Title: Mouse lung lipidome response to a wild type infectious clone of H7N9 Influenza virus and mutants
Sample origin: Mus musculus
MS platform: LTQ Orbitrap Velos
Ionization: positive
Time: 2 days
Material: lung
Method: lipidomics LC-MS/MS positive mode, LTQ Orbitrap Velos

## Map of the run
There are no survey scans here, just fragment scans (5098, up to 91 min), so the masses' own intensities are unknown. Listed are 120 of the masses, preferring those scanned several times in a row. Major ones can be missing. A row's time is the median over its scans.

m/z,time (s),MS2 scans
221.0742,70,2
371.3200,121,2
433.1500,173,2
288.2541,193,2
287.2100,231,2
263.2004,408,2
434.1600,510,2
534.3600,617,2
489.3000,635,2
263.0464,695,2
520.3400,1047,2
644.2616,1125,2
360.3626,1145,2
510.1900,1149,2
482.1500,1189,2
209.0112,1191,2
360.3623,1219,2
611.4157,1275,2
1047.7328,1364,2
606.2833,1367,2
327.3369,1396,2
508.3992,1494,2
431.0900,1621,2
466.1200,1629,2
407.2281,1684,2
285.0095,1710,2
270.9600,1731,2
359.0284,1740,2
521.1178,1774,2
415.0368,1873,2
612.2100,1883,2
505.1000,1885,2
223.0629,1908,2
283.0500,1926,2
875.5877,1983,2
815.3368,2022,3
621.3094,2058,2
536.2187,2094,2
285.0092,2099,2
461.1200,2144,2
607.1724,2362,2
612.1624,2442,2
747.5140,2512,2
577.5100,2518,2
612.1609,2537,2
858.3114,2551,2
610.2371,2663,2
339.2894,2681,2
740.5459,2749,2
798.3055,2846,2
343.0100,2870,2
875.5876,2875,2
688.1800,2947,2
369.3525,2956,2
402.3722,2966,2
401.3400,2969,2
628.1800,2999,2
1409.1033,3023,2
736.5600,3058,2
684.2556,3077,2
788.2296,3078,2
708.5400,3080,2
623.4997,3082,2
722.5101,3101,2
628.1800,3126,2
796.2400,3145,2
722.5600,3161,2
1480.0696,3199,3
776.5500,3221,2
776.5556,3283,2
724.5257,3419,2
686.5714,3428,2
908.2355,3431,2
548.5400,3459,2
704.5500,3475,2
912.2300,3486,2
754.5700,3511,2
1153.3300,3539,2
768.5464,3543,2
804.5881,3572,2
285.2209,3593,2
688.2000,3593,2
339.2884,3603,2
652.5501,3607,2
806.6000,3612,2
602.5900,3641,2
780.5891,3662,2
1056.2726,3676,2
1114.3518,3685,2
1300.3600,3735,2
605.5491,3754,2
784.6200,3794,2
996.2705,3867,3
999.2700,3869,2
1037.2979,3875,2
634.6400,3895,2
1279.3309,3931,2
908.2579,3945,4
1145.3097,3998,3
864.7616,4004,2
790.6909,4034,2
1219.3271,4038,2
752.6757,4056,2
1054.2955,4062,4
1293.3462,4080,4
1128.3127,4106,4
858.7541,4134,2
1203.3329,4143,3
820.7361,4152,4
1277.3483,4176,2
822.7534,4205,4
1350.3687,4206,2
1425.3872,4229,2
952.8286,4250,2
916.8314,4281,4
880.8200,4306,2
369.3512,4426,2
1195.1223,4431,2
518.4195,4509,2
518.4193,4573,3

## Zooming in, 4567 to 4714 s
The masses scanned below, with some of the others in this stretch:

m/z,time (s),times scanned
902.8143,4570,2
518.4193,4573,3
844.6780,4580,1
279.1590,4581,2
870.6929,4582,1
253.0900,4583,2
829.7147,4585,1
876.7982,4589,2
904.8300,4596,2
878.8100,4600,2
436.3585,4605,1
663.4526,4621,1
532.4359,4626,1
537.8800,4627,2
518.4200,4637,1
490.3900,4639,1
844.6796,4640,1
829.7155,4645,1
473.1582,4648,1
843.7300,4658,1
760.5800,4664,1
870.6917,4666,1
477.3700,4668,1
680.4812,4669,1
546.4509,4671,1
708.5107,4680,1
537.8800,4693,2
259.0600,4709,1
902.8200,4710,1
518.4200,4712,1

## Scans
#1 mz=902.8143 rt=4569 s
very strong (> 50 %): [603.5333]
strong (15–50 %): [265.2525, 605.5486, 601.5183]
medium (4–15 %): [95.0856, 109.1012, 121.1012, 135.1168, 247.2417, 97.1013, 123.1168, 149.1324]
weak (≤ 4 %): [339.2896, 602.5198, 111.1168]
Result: triacylglycerol; TG 54:3; C57H104O6; [M+NH4]+.
Peak formulas, by exact mass:
  m/z 95.0856 C7H11+
  m/z 97.1013 C7H13+
  m/z 109.1012 C8H13+
  m/z 121.1012 C9H13+
  m/z 123.1168 C9H15+
  m/z 135.1168 C10H15+
  m/z 149.1324 C11H17+
  m/z 247.2417 C18H31+
  m/z 265.2525 C18H33O+
  m/z 601.5183 C39H69O4+
  m/z 603.5333 C39H71O4+
  m/z 605.5486 C39H73O4+

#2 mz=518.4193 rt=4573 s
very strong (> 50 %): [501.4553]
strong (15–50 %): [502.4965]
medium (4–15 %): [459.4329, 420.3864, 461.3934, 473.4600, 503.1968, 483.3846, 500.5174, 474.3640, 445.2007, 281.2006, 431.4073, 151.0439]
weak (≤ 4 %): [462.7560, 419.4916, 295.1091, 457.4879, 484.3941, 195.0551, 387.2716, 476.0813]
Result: Ion formula probably C32H56NO4+. Much of the strong signal is not assigned to this ion.

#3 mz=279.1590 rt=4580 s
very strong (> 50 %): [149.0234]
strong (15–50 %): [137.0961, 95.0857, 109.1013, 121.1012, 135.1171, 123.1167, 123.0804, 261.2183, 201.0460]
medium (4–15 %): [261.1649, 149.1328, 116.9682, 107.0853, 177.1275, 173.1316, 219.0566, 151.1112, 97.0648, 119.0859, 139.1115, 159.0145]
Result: Likely formula C16H22O4 ([M+H]+, ion C16H23O4+). Estimated probability 1.00.
Peak formulas, by exact mass:
  m/z 95.0857 C7H11+
  m/z 97.0648 C6H9O+
  m/z 107.0853 C8H11+
  m/z 109.1013 C8H13+
  m/z 119.0859 C9H11+
  m/z 121.1012 C9H13+
  m/z 123.0804 C8H11O+
  m/z 123.1167 C9H15+
  m/z 135.1171 C10H15+
  m/z 137.0961 C9H13O+
  m/z 139.1115 C9H15O+
  m/z 149.0234 C8H5O3+
  m/z 149.1328 C11H17+
  m/z 151.1112 C10H15O+
  m/z 173.1316 C13H17+
  m/z 177.1275 C12H17O+
Candidates for C16H22O4 [M+H]+, with the chance of each:
  Dibutyl phthalate, CCCCOC(=O)c1ccccc1C(=O)OCCCC 20%
  Diisobutyl phthalate, CC(C)COC(=O)c1ccccc1C(=O)OCC(C)C 7%
  MEHP, CCCCC(CC)COC(=O)c1ccccc1C(=O)O 6%
  Octyl hydrogen phthalate, CCCCCCCCOC(=O)c1ccccc1C(=O)O 4%
  other 63%

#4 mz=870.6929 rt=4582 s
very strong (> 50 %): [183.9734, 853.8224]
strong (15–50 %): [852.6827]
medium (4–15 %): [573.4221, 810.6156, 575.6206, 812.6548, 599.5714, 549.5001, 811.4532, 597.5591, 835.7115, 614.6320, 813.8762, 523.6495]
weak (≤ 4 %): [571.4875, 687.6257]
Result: Ion formula probably C50H97NO8P+.

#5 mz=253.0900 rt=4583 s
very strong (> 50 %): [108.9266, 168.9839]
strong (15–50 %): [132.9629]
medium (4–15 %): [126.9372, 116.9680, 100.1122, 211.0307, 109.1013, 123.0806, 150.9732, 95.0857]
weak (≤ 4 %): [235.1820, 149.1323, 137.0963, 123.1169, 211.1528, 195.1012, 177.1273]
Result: Small ions: 109.1013 C8H13+. No formula scored well. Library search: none.

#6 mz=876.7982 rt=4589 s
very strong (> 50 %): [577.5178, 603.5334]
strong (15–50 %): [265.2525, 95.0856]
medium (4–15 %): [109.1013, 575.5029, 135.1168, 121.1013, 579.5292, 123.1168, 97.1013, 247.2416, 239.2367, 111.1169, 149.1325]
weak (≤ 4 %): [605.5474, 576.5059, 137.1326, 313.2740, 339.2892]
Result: Lipid: TG 52:2 (C55H102O6, [M+NH4]+).
Peak formulas, by exact mass:
  m/z 95.0856 C7H11+
  m/z 97.1013 C7H13+
  m/z 109.1013 C8H13+
  m/z 111.1169 C8H15+
  m/z 121.1013 C9H13+
  m/z 123.1168 C9H15+
  m/z 135.1168 C10H15+
  m/z 149.1325 C11H17+
  m/z 239.2367 C16H31O+
  m/z 247.2416 C18H31+
  m/z 265.2525 C18H33O+
  m/z 575.5029 C37H67O4+
  m/z 577.5178 C37H69O4+
  m/z 603.5334 C39H71O4+

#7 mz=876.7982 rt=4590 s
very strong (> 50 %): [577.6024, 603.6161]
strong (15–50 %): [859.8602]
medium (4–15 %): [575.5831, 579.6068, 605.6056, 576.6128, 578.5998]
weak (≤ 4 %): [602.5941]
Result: The ion is C55H106NO6+. This scan alone may not settle the call.

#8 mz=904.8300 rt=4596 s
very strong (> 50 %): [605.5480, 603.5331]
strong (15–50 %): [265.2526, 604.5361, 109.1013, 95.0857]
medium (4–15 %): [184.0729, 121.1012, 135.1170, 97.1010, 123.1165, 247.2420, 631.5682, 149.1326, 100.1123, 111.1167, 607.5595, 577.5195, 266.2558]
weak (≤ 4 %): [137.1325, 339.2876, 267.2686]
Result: Level 3: TG 54:2 | C57H106O6 | [M+NH4]+.
Peak formulas, by exact mass:
  m/z 95.0857 C7H11+
  m/z 97.1010 C7H13+
  m/z 100.1123 C6H14N+
  m/z 109.1013 C8H13+
  m/z 111.1167 C8H15+
  m/z 121.1012 C9H13+
  m/z 123.1165 C9H15+
  m/z 135.1170 C10H15+
  m/z 149.1326 C11H17+
  m/z 247.2420 C18H31+
  m/z 265.2526 C18H33O+
  m/z 577.5195 C37H69O4+
  m/z 603.5331 C39H71O4+
  m/z 605.5480 C39H73O4+
  m/z 631.5682 C41H75O4+

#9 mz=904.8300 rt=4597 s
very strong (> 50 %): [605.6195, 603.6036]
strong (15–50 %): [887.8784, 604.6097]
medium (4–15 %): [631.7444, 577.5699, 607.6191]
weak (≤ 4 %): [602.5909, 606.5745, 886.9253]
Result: The ion is C57H110NO6+. This scan alone may not settle the call.

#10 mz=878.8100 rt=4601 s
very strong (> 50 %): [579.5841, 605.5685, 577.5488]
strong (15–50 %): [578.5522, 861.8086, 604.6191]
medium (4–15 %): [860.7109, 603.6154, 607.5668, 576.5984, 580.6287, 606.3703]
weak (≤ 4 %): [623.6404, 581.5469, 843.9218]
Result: The ion is C55H108NO6+. This scan alone may not settle the call.

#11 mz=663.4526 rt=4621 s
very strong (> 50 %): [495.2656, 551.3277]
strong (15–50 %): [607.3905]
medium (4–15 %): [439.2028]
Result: [M+H]+ of C42H63O4P, probably Tris(2,4-di-tert-butylphenyl)phosphate, CC(C)(C)c1ccc(OP(=O)(Oc2ccc(C(C)(C)C)cc2C(C)(C)C)Oc2ccc(C(C)(C)C)cc2C(C)(C)C)c(C(C)(C)C)c1. Estimated probability 0.80. Likely class: Organic phosphoric acids and derivatives.
Peak formulas, by exact mass:
  m/z 439.2028 C26H32O4P+
  m/z 495.2656 C30H40O4P+
  m/z 551.3277 C34H48O4P+
  m/z 607.3905 C38H56O4P+
Candidates for C42H63O4P [M+H]+, with the chance of each:
  Tris(2,4-di-tert-butylphenyl)phosphate, CC(C)(C)c1ccc(OP(=O)(Oc2ccc(C(C)(C)C)cc2C(C)(C)C)Oc2ccc(C(C)(C)C)cc2C(C)(C)C)c(C(C)(C)C)c1 80%
  tris(3,5-ditert-butylphenyl) phosphate, CC(C)(C)c1cc(OP(=O)(Oc2cc(C(C)(C)C)cc(C(C)(C)C)c2)Oc2cc(C(C)(C)C)cc(C(C)(C)C)c2)cc(C(C)(C)C)c1 4%
  other 16%

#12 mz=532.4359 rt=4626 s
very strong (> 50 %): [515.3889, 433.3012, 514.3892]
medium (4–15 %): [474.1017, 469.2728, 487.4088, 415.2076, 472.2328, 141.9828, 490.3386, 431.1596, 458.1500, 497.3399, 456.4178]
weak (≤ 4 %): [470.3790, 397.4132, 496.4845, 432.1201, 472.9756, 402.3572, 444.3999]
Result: Ion formula probably C33H58NO4+. This scan alone may not settle the call. Much of the strong signal is not assigned to this ion.

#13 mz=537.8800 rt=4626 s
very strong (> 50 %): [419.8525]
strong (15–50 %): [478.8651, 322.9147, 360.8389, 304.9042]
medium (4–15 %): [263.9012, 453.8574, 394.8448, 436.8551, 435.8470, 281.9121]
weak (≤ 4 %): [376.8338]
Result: Reads as inorganic or metal-containing ion. Estimated probability 0.80.

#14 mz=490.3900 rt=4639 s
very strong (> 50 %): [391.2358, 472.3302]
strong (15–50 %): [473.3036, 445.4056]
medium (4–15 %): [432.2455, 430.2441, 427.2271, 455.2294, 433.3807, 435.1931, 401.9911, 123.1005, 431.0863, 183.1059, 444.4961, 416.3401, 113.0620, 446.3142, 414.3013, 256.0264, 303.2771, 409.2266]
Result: Ion formula probably C30H52NO4+. This scan alone may not settle the call. Much of the strong signal is not assigned to this ion.

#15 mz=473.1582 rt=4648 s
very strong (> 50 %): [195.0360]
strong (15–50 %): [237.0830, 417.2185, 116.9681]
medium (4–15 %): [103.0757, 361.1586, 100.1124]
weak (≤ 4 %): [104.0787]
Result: Small ions: 103.0757 C5H11O2+, 100.1124 C6H14N+. No formula scored well. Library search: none.

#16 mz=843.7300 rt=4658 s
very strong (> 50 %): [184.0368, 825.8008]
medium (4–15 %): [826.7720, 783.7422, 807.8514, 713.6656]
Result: Tentatively the lipid SM 44:1;O2 (C49H100N2O6P, [M]+). Estimated probability 0.56.
Peak formulas, by exact mass:
  m/z 184.0368 C4H11NO5P+

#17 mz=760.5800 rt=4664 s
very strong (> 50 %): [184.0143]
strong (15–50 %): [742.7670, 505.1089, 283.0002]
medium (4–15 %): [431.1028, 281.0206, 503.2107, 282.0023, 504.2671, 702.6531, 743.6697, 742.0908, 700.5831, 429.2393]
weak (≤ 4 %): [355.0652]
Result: Ion formula probably C42H83NO8P+. This scan alone may not settle the call.

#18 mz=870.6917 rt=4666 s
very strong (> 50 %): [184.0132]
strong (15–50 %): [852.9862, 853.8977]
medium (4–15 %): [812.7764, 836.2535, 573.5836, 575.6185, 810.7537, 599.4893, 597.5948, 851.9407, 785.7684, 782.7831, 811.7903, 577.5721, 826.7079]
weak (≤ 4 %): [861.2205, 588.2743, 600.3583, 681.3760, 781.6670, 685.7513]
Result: Tentatively the lipid PC 42:2 (C50H97NO8P, [M]+). Estimated probability 0.56.
Peak formulas, by exact mass:
  m/z 597.5948 C42H77O+
  m/z 826.7079 C49H97NO6P+

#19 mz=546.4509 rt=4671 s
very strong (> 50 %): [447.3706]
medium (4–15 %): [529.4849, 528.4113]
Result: Tentative formulas, best first: C34H60NO4+ 0.39. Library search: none.

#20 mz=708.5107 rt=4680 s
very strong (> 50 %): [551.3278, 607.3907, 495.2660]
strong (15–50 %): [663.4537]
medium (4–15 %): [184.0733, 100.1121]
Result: Precursor loses C2H7N to 663.4537. Small ions: 100.1121 C6H14N+. Tentative formulas, best first: C44H71NO4P+ 0.11. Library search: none.

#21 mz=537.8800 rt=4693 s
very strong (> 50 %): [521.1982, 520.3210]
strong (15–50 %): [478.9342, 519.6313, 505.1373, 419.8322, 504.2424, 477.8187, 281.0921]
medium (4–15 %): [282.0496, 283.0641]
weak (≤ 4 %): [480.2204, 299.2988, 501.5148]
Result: Reads as inorganic or metal-containing ion. This scan alone may not settle the call. Estimated probability 0.78.

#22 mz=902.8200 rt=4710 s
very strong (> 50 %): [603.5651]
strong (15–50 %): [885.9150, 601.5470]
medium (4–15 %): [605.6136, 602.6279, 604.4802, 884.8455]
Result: Ion formula probably C57H108NO6+. This scan alone may not settle the call.

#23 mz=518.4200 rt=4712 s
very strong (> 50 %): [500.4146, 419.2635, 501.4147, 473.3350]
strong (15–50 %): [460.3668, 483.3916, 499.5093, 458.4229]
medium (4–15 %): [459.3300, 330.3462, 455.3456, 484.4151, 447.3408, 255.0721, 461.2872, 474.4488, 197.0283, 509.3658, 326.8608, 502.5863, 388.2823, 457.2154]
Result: Ion formula probably C32H56NO4+.

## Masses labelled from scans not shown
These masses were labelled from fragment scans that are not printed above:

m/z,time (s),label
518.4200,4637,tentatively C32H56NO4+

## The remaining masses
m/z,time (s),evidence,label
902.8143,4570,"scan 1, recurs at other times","TG 54:3, C57H104O6 [M+NH4]+ (perhaps background, or a peak's tail)"
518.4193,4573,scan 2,tentatively C32H56NO4+ (the spectrum may be mixed)
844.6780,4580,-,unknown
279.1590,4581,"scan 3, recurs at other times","probably C16H22O4 [M+H]+ (perhaps background, or a peak's tail)"
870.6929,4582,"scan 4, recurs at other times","tentatively C50H97NO8P+ (perhaps background, or a peak's tail)"
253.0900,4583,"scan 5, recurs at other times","unknown (perhaps background, or a peak's tail)"
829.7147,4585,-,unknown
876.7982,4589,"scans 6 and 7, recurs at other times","TG 52:2, C55H102O6 [M+NH4]+ (perhaps background, or a peak's tail)"
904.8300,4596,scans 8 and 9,"TG 54:2, C57H106O6 [M+NH4]+"
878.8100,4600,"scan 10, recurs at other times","probably C55H108NO6+ (perhaps background, or a peak's tail)"
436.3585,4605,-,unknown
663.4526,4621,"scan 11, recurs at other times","likely Tris(2,4-di-tert-butylphenyl)phosphate, C42H63O4P [M+H]+, usually a lab contaminant (perhaps background, or a peak's tail)"
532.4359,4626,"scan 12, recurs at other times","tentatively C33H58NO4+ (the spectrum may be mixed) (perhaps background, or a peak's tail)"
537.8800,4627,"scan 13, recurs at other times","probably an inorganic or metal-containing ion (perhaps background, or a peak's tail)"
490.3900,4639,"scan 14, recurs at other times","tentatively C30H52NO4+ (the spectrum may be mixed) (perhaps background, or a peak's tail)"
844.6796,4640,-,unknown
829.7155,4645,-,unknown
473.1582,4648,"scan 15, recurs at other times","unknown (perhaps background, or a peak's tail)"
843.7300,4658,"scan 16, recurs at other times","tentatively SM 44:1;O2, C49H100N2O6P [M]+ (perhaps background, or a peak's tail)"
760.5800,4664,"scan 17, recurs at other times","tentatively C42H83NO8P+ (perhaps background, or a peak's tail)"
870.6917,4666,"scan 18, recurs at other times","tentatively PC 42:2, C50H97NO8P [M]+ (perhaps background, or a peak's tail)"
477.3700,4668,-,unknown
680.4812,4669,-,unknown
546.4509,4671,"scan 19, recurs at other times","unknown (perhaps background, or a peak's tail)"
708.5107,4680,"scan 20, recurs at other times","unknown (perhaps background, or a peak's tail)"
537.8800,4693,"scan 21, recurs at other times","probably an inorganic or metal-containing ion (perhaps background, or a peak's tail)"
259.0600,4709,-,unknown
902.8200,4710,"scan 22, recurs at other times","tentatively C57H108NO6+ (perhaps background, or a peak's tail)"
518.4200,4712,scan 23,tentatively C32H56NO4+